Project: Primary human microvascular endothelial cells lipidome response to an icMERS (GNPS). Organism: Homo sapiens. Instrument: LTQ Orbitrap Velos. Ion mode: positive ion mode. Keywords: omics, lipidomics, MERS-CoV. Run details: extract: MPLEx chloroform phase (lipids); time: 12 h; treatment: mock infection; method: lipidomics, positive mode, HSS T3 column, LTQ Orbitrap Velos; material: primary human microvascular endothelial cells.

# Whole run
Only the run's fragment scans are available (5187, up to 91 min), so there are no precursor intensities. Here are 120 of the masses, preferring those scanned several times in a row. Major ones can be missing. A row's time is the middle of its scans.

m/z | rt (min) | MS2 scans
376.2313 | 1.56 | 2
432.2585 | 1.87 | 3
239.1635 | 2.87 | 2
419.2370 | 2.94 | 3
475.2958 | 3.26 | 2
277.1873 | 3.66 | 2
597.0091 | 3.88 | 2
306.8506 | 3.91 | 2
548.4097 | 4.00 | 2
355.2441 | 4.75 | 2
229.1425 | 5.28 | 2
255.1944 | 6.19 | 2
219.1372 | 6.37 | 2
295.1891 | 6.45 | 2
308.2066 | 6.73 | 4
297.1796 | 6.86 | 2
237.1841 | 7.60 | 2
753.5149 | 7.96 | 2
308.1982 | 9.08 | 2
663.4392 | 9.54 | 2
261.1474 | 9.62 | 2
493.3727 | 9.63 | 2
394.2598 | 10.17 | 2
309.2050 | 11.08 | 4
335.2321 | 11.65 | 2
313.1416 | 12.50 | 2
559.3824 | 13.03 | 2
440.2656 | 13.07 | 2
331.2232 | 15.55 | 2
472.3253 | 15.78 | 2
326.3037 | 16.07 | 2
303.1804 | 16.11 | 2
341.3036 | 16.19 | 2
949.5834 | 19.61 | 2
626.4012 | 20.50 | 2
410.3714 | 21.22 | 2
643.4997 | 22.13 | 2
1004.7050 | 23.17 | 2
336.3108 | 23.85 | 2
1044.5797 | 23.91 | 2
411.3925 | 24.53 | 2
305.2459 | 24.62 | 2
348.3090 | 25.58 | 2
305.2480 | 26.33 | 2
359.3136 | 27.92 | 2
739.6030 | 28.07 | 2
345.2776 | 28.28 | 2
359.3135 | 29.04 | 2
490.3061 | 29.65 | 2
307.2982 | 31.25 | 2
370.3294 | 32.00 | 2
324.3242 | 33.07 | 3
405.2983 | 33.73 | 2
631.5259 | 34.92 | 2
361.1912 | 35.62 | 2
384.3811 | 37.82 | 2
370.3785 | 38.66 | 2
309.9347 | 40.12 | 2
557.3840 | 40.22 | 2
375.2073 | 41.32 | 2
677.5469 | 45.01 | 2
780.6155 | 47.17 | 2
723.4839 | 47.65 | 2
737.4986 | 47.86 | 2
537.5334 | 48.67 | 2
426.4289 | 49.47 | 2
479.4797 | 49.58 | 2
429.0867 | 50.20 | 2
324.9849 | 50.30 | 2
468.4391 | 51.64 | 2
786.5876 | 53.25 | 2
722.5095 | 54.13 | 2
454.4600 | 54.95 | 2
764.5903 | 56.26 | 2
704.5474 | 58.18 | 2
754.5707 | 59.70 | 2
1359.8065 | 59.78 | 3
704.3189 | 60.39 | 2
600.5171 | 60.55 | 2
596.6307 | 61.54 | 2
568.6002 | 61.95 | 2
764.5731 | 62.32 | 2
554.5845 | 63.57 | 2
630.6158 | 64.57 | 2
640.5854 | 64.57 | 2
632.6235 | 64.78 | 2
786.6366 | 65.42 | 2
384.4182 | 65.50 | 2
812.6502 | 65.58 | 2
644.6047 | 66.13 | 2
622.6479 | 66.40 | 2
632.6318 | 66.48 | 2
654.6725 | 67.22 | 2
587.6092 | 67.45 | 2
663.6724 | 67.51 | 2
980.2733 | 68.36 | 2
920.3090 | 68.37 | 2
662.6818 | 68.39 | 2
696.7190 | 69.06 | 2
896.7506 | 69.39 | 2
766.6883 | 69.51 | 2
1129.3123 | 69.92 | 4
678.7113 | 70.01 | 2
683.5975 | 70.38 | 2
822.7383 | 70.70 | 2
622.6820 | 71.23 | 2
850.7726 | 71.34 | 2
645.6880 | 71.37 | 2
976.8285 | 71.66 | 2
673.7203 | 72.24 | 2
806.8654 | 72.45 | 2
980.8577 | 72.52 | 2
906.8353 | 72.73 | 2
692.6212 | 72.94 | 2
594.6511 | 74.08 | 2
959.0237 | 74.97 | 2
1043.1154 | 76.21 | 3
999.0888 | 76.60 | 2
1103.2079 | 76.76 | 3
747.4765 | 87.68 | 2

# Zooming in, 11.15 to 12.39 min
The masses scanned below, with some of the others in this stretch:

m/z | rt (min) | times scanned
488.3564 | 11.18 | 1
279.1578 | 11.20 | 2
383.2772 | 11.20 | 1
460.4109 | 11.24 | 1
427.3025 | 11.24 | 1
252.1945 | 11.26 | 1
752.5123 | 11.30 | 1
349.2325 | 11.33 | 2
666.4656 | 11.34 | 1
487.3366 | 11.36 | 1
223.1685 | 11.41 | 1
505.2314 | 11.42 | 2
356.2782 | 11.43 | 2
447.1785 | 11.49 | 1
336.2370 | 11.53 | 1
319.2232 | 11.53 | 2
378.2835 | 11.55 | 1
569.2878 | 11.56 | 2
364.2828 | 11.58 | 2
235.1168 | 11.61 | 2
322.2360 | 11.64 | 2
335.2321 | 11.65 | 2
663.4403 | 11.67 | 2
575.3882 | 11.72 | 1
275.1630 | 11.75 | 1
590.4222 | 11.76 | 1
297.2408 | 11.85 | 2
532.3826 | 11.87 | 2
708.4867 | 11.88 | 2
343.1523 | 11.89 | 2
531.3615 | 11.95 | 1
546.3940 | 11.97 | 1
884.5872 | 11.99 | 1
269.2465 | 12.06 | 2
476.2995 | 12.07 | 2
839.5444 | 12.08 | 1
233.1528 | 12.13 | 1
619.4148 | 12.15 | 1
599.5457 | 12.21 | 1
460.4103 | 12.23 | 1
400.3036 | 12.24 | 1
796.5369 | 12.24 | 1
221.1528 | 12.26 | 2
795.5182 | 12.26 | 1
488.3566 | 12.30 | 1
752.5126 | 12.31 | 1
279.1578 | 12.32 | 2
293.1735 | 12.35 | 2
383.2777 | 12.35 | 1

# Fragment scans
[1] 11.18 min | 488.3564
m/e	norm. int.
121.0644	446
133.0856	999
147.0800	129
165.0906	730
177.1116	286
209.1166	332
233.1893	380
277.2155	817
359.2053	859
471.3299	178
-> [M+NH4]+ of C26H46O7, probably CC(C)(C)CC(C)(C)c1ccc(OCCOCCOCCOCCOCCOCCO)cc1. Estimated probability 0.73. Class: Benzene and substituted derivatives.
Chance of each structure for C26H46O7 [M+NH4]+: CC(C)(C)CC(C)(C)c1ccc(OCCOCCOCCOCCOCCOCCO)cc1 0.73; other 0.27
Peak formulas, by exact mass: m/z 121.0644 C8H9O+; m/z 147.0800 C10H11O+; m/z 165.0906 C10H13O2+; m/z 209.1166 C12H17O3+; m/z 233.1893 C16H25O+; m/z 359.2053 C18H31O7+; m/z 471.3299 C26H47O7+ (NH3 lost)

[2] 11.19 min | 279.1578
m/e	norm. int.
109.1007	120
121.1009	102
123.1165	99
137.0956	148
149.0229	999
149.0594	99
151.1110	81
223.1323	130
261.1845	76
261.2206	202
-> Likely formula C16H22O4 ([M+H]+, ion C16H23O4+). Estimated probability 1.00. Class: Benzene and substituted derivatives.
Chance of each structure for C16H22O4 [M+H]+: Dibutyl phthalate, CCCCOC(=O)c1ccccc1C(=O)OCCCC 0.27; MEHP, CCCCC(CC)COC(=O)c1ccccc1C(=O)O 0.11; Diisobutyl phthalate, CC(C)COC(=O)c1ccccc1C(=O)OCC(C)C 0.10; Octyl hydrogen phthalate, CCCCCCCCOC(=O)c1ccccc1C(=O)O 0.09; di-sec-butyl phthalate, CCC(C)OC(=O)c1ccccc1C(=O)OC(C)CC 0.03; other 0.40
Peak formulas, by exact mass: m/z 109.1007 C8H13+; m/z 121.1009 C9H13+; m/z 123.1165 C9H15+; m/z 137.0956 C9H13O+; m/z 149.0229 C8H5O3+; m/z 149.0594 C9H9O2+; m/z 151.1110 C10H15O+; m/z 223.1323 C13H19O3+ (C3H4O lost)

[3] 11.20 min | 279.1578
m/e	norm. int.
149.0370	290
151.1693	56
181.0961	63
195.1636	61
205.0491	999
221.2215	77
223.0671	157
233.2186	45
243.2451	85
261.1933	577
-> Composition C16H23O4+; not identified further. A better scan would help confirm this. Much of the strong signal is not assigned to this ion.

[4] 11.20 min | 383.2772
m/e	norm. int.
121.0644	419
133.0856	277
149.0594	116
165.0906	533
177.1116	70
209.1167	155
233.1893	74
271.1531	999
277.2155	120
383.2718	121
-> [M+H]+ of C22H38O5, probably Triton X-45(n=4), CC(C)(C)CC(C)(C)c1ccc(OCCOCCOCCOCCO)cc1. Estimated probability 0.75. Class: Benzene and substituted derivatives.
Chance of each structure for C22H38O5 [M+H]+: Triton X-45(n=4), CC(C)(C)CC(C)(C)c1ccc(OCCOCCOCCOCCO)cc1 0.75; other 0.25
Peak formulas, by exact mass: m/z 121.0644 C8H9O+; m/z 149.0594 C9H9O2+; m/z 165.0906 C10H13O2+; m/z 209.1167 C12H17O3+; m/z 233.1893 C16H25O+; m/z 271.1531 C14H23O5+; m/z 277.2155 C18H29O2+

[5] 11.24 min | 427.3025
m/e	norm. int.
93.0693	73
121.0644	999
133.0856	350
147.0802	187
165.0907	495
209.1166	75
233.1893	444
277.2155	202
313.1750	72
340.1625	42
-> [M+H]+ of C24H42O6; best candidate, uncertain: CC(C)(C)CC(C)(C)c1ccc(OCCOCCOCCOCCOCCO)cc1. Estimated probability 0.67. Class: Benzene and substituted derivatives.
Chance of each structure for C24H42O6 [M+H]+: CC(C)(C)CC(C)(C)c1ccc(OCCOCCOCCOCCOCCO)cc1 0.67; CCCCCC(C)(C)c1ccc(OCCOCCOCCOCCOCCO)cc1 0.04; other 0.29
Peak formulas, by exact mass: m/z 93.0693 C7H9+; m/z 121.0644 C8H9O+; m/z 147.0802 C10H11O+; m/z 165.0907 C10H13O2+; m/z 209.1166 C12H17O3+; m/z 233.1893 C16H25O+; m/z 277.2155 C18H29O2+

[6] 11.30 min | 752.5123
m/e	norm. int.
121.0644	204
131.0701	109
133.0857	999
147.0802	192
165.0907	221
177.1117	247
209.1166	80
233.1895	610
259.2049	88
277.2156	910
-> [M+NH4]+ of C38H70O13; a weak lead is CC(C)(C)CC(C)(C)c1ccc(OCCOCCOCCOCCOCCOCCOCCOCCOCCOCCOCCOCCO)cc1 or something close to it. Estimated probability 0.51.
Chance of each structure for C38H70O13 [M+NH4]+: CC(C)(C)CC(C)(C)c1ccc(OCCOCCOCCOCCOCCOCCOCCOCCOCCOCCOCCOCCO)cc1 0.25; CCCCCCCCc1ccc(OCCOCCOCCOCCOCCOCCOCCOCCOCCOCCOCCOCCO)cc1 0.17; other 0.58
Peak formulas, by exact mass: m/z 121.0644 C8H9O+; m/z 131.0701 C6H11O3+; m/z 133.0857 C6H13O3+; m/z 147.0802 C10H11O+; m/z 165.0907 C10H13O2+; m/z 177.1117 C8H17O4+; m/z 209.1166 C12H17O3+; m/z 233.1895 C16H25O+; m/z 259.2049 C18H27O+; m/z 277.2156 C18H29O2+

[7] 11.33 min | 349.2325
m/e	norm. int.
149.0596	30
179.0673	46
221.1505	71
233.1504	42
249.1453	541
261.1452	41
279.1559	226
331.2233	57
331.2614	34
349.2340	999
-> Neutral losses: H2O to 331.2233.

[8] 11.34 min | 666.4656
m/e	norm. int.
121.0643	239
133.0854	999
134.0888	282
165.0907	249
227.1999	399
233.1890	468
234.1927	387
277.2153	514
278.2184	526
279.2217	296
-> Ion formula probably C34H66NO11+. What was isolated is the M+2 isotope of that ion. Estimated probability 0.61.

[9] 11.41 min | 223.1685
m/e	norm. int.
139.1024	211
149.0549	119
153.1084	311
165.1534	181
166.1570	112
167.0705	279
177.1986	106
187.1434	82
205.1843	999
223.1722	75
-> Ion formula probably C14H23O2+. A better scan would help confirm this. Much of the strong signal is not assigned to this ion.

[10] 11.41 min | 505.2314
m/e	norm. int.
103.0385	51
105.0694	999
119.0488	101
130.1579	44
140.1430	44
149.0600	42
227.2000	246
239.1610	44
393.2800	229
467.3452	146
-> Low-mass fragments fit 105.0694 C8H9+, 103.0385 C4H7O3+.

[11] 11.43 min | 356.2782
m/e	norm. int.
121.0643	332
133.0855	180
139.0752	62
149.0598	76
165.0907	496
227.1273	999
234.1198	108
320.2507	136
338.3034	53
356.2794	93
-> [M+NH4]+ of C20H34O4; best candidate, uncertain: CC(C)(C)CC(C)(C)c1ccc(OCCOCCOCCO)cc1. Estimated probability 0.51.
Chance of each structure for C20H34O4 [M+NH4]+: CC(C)(C)CC(C)(C)c1ccc(OCCOCCOCCO)cc1 0.51; CCCCCC(C)(C)c1ccc(OCCOCCOCCO)cc1 0.06; other 0.43
Peak formulas, by exact mass: m/z 121.0643 C8H9O+; m/z 139.0752 C8H11O2+; m/z 149.0598 C9H9O2+; m/z 165.0907 C10H13O2+; m/z 227.1273 C12H19O4+; m/z 356.2794 C20H38NO4+ (precursor)

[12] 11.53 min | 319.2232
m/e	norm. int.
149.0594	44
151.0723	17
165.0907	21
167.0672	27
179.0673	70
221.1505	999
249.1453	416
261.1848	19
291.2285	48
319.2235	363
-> Ion formula probably C18H32NaO3+. A better scan would help confirm this. Estimated probability 0.70.
Peak formulas, by exact mass: m/z 179.0673 C8H12NaO3+; m/z 221.1505 C12H22NaO2+ (C6H10O lost); m/z 249.1453 C13H22NaO3+ (C5H10 lost); m/z 291.2285 C17H32NaO2+ (CO lost); m/z 319.2235 C18H32NaO3+ (precursor)

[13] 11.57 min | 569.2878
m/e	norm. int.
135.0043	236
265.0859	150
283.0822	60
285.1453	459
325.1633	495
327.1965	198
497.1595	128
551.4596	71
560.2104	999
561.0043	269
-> Ion formula probably C36H41O6+. A better scan would help confirm this. Much of the strong signal is not assigned to this ion.

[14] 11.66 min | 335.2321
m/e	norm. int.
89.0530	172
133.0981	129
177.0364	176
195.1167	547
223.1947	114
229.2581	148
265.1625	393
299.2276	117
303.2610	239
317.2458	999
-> Ion formula probably C19H31N2O3+. A better scan would help confirm this. Much of the strong signal is not assigned to this ion.

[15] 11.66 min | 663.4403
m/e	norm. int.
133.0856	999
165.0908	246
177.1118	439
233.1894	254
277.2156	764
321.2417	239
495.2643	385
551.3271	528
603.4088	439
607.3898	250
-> Low-mass fragments fit 133.0856 C6H13O3+. Often a marker: 133.0856 (polyethylene glycol unit); isomers are possible. Tentative formulas, best first: C33H63N2O11+ 0.10.

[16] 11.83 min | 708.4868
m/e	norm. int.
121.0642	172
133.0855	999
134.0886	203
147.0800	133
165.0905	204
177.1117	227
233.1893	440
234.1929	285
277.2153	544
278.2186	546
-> [M+NH4]+ of C36H66O12; a weak lead is CCCCCCCCc1ccc(OCCOCCOCCOCCOCCOCCOCCOCCOCCOCCOCCO)cc1 or something close to it. Estimated probability 0.51.
Chance of each structure for C36H66O12 [M+NH4]+: CCCCCCCCc1ccc(OCCOCCOCCOCCOCCOCCOCCOCCOCCOCCOCCO)cc1 0.21; Octoxynol-11, CC(C)(C)CC(C)(C)c1ccc(OCCOCCOCCOCCOCCOCCOCCOCCOCCOCCOCCO)cc1 0.19; other 0.60
Peak formulas, by exact mass: m/z 121.0642 C8H9O+; m/z 133.0855 C6H13O3+; m/z 147.0800 C10H11O+; m/z 165.0905 C10H13O2+; m/z 177.1117 C8H17O4+; m/z 233.1893 C16H25O+; m/z 277.2153 C18H29O2+

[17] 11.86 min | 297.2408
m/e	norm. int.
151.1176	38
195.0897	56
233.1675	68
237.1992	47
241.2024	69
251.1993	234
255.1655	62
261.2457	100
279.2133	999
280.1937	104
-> Composition C18H33O3+; not identified further. A better scan would help confirm this. Much of the strong signal is not assigned to this ion.

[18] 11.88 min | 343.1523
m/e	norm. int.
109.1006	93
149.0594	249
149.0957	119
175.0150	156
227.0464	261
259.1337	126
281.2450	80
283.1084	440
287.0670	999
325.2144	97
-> Likely metal adduct ion. Estimated probability 0.52.

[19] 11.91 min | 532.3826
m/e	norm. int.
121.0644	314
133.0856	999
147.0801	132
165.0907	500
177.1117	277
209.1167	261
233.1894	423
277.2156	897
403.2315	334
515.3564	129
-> [M+NH4]+ of C28H50O8, probably CC(C)(C)CC(C)(C)c1ccc(OCCOCCOCCOCCOCCOCCOCCO)cc1. Estimated probability 0.74. Class: Benzene and substituted derivatives.
Chance of each structure for C28H50O8 [M+NH4]+: CC(C)(C)CC(C)(C)c1ccc(OCCOCCOCCOCCOCCOCCOCCO)cc1 0.74; other 0.26
Peak formulas, by exact mass: m/z 121.0644 C8H9O+; m/z 147.0801 C10H11O+; m/z 165.0907 C10H13O2+; m/z 209.1167 C12H17O3+; m/z 233.1894 C16H25O+; m/z 277.2156 C18H29O2+; m/z 403.2315 C20H35O8+; m/z 515.3564 C28H51O8+ (NH3 lost)

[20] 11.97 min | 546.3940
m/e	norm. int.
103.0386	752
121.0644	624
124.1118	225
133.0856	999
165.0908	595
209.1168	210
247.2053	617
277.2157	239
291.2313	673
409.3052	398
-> Composition C29H56NO8+; not identified further. Estimated probability 1.00.
Peak formulas, by exact mass: m/z 103.0386 C4H7O3+; m/z 121.0644 C8H9O+; m/z 165.0908 C10H13O2+; m/z 209.1168 C12H17O3+; m/z 247.2053 C17H27O+; m/z 277.2157 C18H29O2+; m/z 291.2313 C19H31O2+

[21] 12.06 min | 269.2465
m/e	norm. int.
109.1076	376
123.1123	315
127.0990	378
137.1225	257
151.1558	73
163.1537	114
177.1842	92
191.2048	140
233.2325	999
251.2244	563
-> Composition C17H33O2+; not identified further. A better scan would help confirm this. Much of the strong signal is not assigned to this ion.

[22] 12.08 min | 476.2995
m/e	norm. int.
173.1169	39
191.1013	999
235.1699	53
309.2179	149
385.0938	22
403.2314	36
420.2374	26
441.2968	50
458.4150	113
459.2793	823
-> Composition C27H42NO6+; not identified further. A better scan would help confirm this. Much of the strong signal is not assigned to this ion.

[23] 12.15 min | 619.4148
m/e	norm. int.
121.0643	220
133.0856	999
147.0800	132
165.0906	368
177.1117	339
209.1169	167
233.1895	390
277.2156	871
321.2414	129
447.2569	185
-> Low-mass fragments fit 133.0856 C6H13O3+, 121.0643 C8H9O+. Often a marker: 133.0856 (polyethylene glycol unit); isomers are possible. Tentative formulas, best first: C31H59N2O10+ 0.17.

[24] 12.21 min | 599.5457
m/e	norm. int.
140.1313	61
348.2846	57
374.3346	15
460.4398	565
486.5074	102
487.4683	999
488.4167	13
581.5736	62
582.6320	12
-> Composition C35H67N8+; not identified further. A better scan would help confirm this.

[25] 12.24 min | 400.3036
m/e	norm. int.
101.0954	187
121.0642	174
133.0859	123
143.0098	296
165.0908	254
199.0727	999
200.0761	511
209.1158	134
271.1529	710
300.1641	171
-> Composition C22H42NO5+; not identified further. Much of the strong signal is not assigned to this ion.

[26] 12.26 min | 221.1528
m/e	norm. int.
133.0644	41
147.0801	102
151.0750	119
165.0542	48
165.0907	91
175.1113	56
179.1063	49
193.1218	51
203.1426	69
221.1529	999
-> Composition C14H21O2+; not identified further. Estimated probability 1.00. Class: Organooxygen compounds.
Peak formulas, by exact mass: m/z 133.0644 C9H9O+ (C5H12O lost); m/z 147.0801 C10H11O+ (C4H10O lost); m/z 151.0750 C9H11O2+ (C5H10 lost); m/z 165.0907 C10H13O2+ (C4H8 lost); m/z 175.1113 C12H15O+ (C2H6O lost); m/z 179.1063 C11H15O2+ (C3H6 lost); m/z 193.1218 C12H17O2+ (C2H4 lost); m/z 203.1426 C14H19O+ (H2O lost); m/z 221.1529 C14H21O2+ (precursor)

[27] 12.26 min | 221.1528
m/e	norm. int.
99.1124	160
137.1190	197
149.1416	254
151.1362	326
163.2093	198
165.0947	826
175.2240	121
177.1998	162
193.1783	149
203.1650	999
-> Composition C14H21O2+; not identified further. A better scan would help confirm this. Much of the strong signal is not assigned to this ion.

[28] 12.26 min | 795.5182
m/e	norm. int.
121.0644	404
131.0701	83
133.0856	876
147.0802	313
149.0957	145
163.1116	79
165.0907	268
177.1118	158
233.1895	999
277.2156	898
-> Low-mass fragments fit 163.1116 C11H15O+, 149.0957 C10H13O+, 133.0856 C6H13O3+, 131.0701 C6H11O3+, 121.0644 C8H9O+. Often a marker: 133.0856 (polyethylene glycol unit); isomers are possible.

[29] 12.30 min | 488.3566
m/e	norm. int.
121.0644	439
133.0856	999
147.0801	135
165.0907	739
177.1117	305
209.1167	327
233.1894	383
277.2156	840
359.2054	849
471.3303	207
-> [M+NH4]+ of C26H46O7, probably CC(C)(C)CC(C)(C)c1ccc(OCCOCCOCCOCCOCCOCCO)cc1. Estimated probability 0.73. Class: Benzene and substituted derivatives.
Chance of each structure for C26H46O7 [M+NH4]+: CC(C)(C)CC(C)(C)c1ccc(OCCOCCOCCOCCOCCOCCO)cc1 0.73; other 0.27
Peak formulas, by exact mass: m/z 121.0644 C8H9O+; m/z 147.0801 C10H11O+; m/z 165.0907 C10H13O2+; m/z 209.1167 C12H17O3+; m/z 233.1894 C16H25O+; m/z 359.2054 C18H31O7+; m/z 471.3303 C26H47O7+ (NH3 lost)

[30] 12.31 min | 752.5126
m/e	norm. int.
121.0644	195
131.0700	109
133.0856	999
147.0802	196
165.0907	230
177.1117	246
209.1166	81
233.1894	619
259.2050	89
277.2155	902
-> [M+NH4]+ of C38H70O13; a weak lead is CC(C)(C)CC(C)(C)c1ccc(OCCOCCOCCOCCOCCOCCOCCOCCOCCOCCOCCOCCO)cc1 or something close to it. Estimated probability 0.51.
Chance of each structure for C38H70O13 [M+NH4]+: CC(C)(C)CC(C)(C)c1ccc(OCCOCCOCCOCCOCCOCCOCCOCCOCCOCCOCCOCCO)cc1 0.25; CCCCCCCCc1ccc(OCCOCCOCCOCCOCCOCCOCCOCCOCCOCCOCCOCCO)cc1 0.17; other 0.58
Peak formulas, by exact mass: m/z 121.0644 C8H9O+; m/z 131.0700 C6H11O3+; m/z 133.0856 C6H13O3+; m/z 147.0802 C10H11O+; m/z 165.0907 C10H13O2+; m/z 177.1117 C8H17O4+; m/z 209.1166 C12H17O3+; m/z 233.1894 C16H25O+; m/z 259.2050 C18H27O+; m/z 277.2155 C18H29O2+

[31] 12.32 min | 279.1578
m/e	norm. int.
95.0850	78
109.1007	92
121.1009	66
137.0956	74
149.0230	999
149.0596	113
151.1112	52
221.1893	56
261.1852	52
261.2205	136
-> Likely formula C16H22O4 ([M+H]+, ion C16H23O4+). Estimated probability 1.00. Class: Benzene and substituted derivatives.
Chance of each structure for C16H22O4 [M+H]+: MEHP, CCCCC(CC)COC(=O)c1ccccc1C(=O)O 0.17; Dibutyl phthalate, CCCCOC(=O)c1ccccc1C(=O)OCCCC 0.11; Octyl hydrogen phthalate, CCCCCCCCOC(=O)c1ccccc1C(=O)O 0.10; Diisobutyl phthalate, CC(C)COC(=O)c1ccccc1C(=O)OCC(C)C 0.07; 2-octan-2-yloxycarbonylbenzoic acid, CCCCCCC(C)OC(=O)c1ccccc1C(=O)O 0.03; other 0.52
Peak formulas, by exact mass: m/z 95.0850 C7H11+; m/z 109.1007 C8H13+; m/z 121.1009 C9H13+; m/z 137.0956 C9H13O+; m/z 149.0230 C8H5O3+; m/z 149.0596 C9H9O2+; m/z 151.1112 C10H15O+

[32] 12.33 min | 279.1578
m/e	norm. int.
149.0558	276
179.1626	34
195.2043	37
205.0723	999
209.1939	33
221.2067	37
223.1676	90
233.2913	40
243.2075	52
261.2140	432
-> Composition C16H23O4+; not identified further. A better scan would help confirm this. Much of the strong signal is not assigned to this ion.

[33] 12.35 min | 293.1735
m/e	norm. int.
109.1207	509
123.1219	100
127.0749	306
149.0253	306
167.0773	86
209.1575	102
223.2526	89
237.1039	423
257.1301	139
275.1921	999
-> Ion formula probably C17H25O4+. Much of the strong signal is not assigned to this ion.

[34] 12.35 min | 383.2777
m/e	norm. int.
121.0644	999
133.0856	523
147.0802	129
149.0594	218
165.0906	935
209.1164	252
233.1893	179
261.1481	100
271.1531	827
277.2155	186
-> [M+H]+ of C22H38O5, probably Triton X-45(n=4), CC(C)(C)CC(C)(C)c1ccc(OCCOCCOCCOCCO)cc1. Estimated probability 0.75. Class: Benzene and substituted derivatives.
Chance of each structure for C22H38O5 [M+H]+: Triton X-45(n=4), CC(C)(C)CC(C)(C)c1ccc(OCCOCCOCCOCCO)cc1 0.75; other 0.25
Peak formulas, by exact mass: m/z 121.0644 C8H9O+; m/z 147.0802 C10H11O+; m/z 149.0594 C9H9O2+; m/z 165.0906 C10H13O2+; m/z 209.1164 C12H17O3+; m/z 233.1893 C16H25O+; m/z 271.1531 C14H23O5+; m/z 277.2155 C18H29O2+

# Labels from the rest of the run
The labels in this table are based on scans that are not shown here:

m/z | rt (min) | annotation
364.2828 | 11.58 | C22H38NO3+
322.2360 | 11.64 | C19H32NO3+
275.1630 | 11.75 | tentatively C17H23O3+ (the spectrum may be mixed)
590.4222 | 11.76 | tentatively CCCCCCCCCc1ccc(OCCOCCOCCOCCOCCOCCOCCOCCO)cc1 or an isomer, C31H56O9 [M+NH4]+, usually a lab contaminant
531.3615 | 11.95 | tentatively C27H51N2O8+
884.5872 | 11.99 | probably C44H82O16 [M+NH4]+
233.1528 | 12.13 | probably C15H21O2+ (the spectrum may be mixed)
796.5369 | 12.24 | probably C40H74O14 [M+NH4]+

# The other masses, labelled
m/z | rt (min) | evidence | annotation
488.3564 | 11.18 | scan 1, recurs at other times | likely CC(C)(C)CC(C)(C)c1ccc(OCCOCCOCCOCCOCCOCCO)cc1, C26H46O7 [M+NH4]+, usually a lab contaminant (perhaps background, or a peak's tail)
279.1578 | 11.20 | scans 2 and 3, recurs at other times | probably C16H22O4 [M+H]+ (perhaps background, or a peak's tail)
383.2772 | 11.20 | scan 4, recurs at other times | likely Triton X-45(n=4), C22H38O5 [M+H]+, usually a lab contaminant (perhaps background, or a peak's tail)
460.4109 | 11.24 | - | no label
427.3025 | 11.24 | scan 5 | tentatively CC(C)(C)CC(C)(C)c1ccc(OCCOCCOCCOCCOCCO)cc1, C24H42O6 [M+H]+, usually a lab contaminant
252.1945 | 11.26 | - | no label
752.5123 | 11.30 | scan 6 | tentatively CC(C)(C)CC(C)(C)c1ccc(OCCOCCOCCOCCOCCOCCOCCOCCOCCOCCOCCOCCO)cc1 or an isomer, C38H70O13 [M+NH4]+, usually a lab contaminant
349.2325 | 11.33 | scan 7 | no label
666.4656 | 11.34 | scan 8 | perhaps an isotope peak of C34H66NO11+
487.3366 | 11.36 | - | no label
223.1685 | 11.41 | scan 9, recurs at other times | tentatively C14H23O2+ (the spectrum may be mixed) (perhaps background, or a peak's tail)
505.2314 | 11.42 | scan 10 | no label
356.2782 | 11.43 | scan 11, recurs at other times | tentatively CC(C)(C)CC(C)(C)c1ccc(OCCOCCOCCO)cc1, C20H34O4 [M+NH4]+, usually a lab contaminant (perhaps background, or a peak's tail)
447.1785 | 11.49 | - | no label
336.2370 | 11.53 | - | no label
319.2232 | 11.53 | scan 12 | tentatively C18H32NaO3+
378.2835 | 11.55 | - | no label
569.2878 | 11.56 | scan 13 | tentatively C36H41O6+ (the spectrum may be mixed)
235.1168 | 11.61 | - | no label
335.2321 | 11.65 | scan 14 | tentatively C19H31N2O3+ (the spectrum may be mixed)
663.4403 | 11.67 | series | probably a PEG-type polymer or detergent, one of a series 44.026 Da apart in neutral mass
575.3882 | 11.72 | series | probably a PEG-type polymer or detergent, one of a series 44.026 Da apart in neutral mass
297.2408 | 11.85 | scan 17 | probably C18H33O3+ (the spectrum may be mixed)
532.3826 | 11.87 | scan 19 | likely CC(C)(C)CC(C)(C)c1ccc(OCCOCCOCCOCCOCCOCCOCCO)cc1, C28H50O8 [M+NH4]+, usually a lab contaminant
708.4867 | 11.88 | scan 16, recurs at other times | tentatively CCCCCCCCc1ccc(OCCOCCOCCOCCOCCOCCOCCOCCOCCOCCOCCO)cc1 or an isomer, C36H66O12 [M+NH4]+, usually a lab contaminant (perhaps background, or a peak's tail)
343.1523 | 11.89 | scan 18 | probably a metal adduct ion
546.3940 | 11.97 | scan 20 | C29H56NO8+
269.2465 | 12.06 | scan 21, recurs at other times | probably C17H33O2+ (the spectrum may be mixed) (perhaps background, or a peak's tail)
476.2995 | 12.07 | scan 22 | probably C27H42NO6+ (the spectrum may be mixed)
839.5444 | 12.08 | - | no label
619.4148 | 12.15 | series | probably a PEG-type polymer or detergent, one of a series 44.026 Da apart in neutral mass
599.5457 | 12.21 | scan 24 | probably C35H67N8+
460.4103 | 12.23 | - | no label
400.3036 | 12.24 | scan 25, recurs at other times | probably C22H42NO5+ (the spectrum may be mixed) (perhaps background, or a peak's tail)
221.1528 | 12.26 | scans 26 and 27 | C14H21O2+
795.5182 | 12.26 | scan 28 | no label
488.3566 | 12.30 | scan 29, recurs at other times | likely CC(C)(C)CC(C)(C)c1ccc(OCCOCCOCCOCCOCCOCCO)cc1, C26H46O7 [M+NH4]+, usually a lab contaminant (perhaps background, or a peak's tail)
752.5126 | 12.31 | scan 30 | tentatively CC(C)(C)CC(C)(C)c1ccc(OCCOCCOCCOCCOCCOCCOCCOCCOCCOCCOCCOCCO)cc1 or an isomer, C38H70O13 [M+NH4]+, usually a lab contaminant
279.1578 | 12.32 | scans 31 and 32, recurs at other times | probably C16H22O4 [M+H]+ (perhaps background, or a peak's tail)
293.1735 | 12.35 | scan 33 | tentatively C17H25O4+ (the spectrum may be mixed)
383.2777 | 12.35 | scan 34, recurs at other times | likely Triton X-45(n=4), C22H38O5 [M+H]+, usually a lab contaminant (perhaps background, or a peak's tail)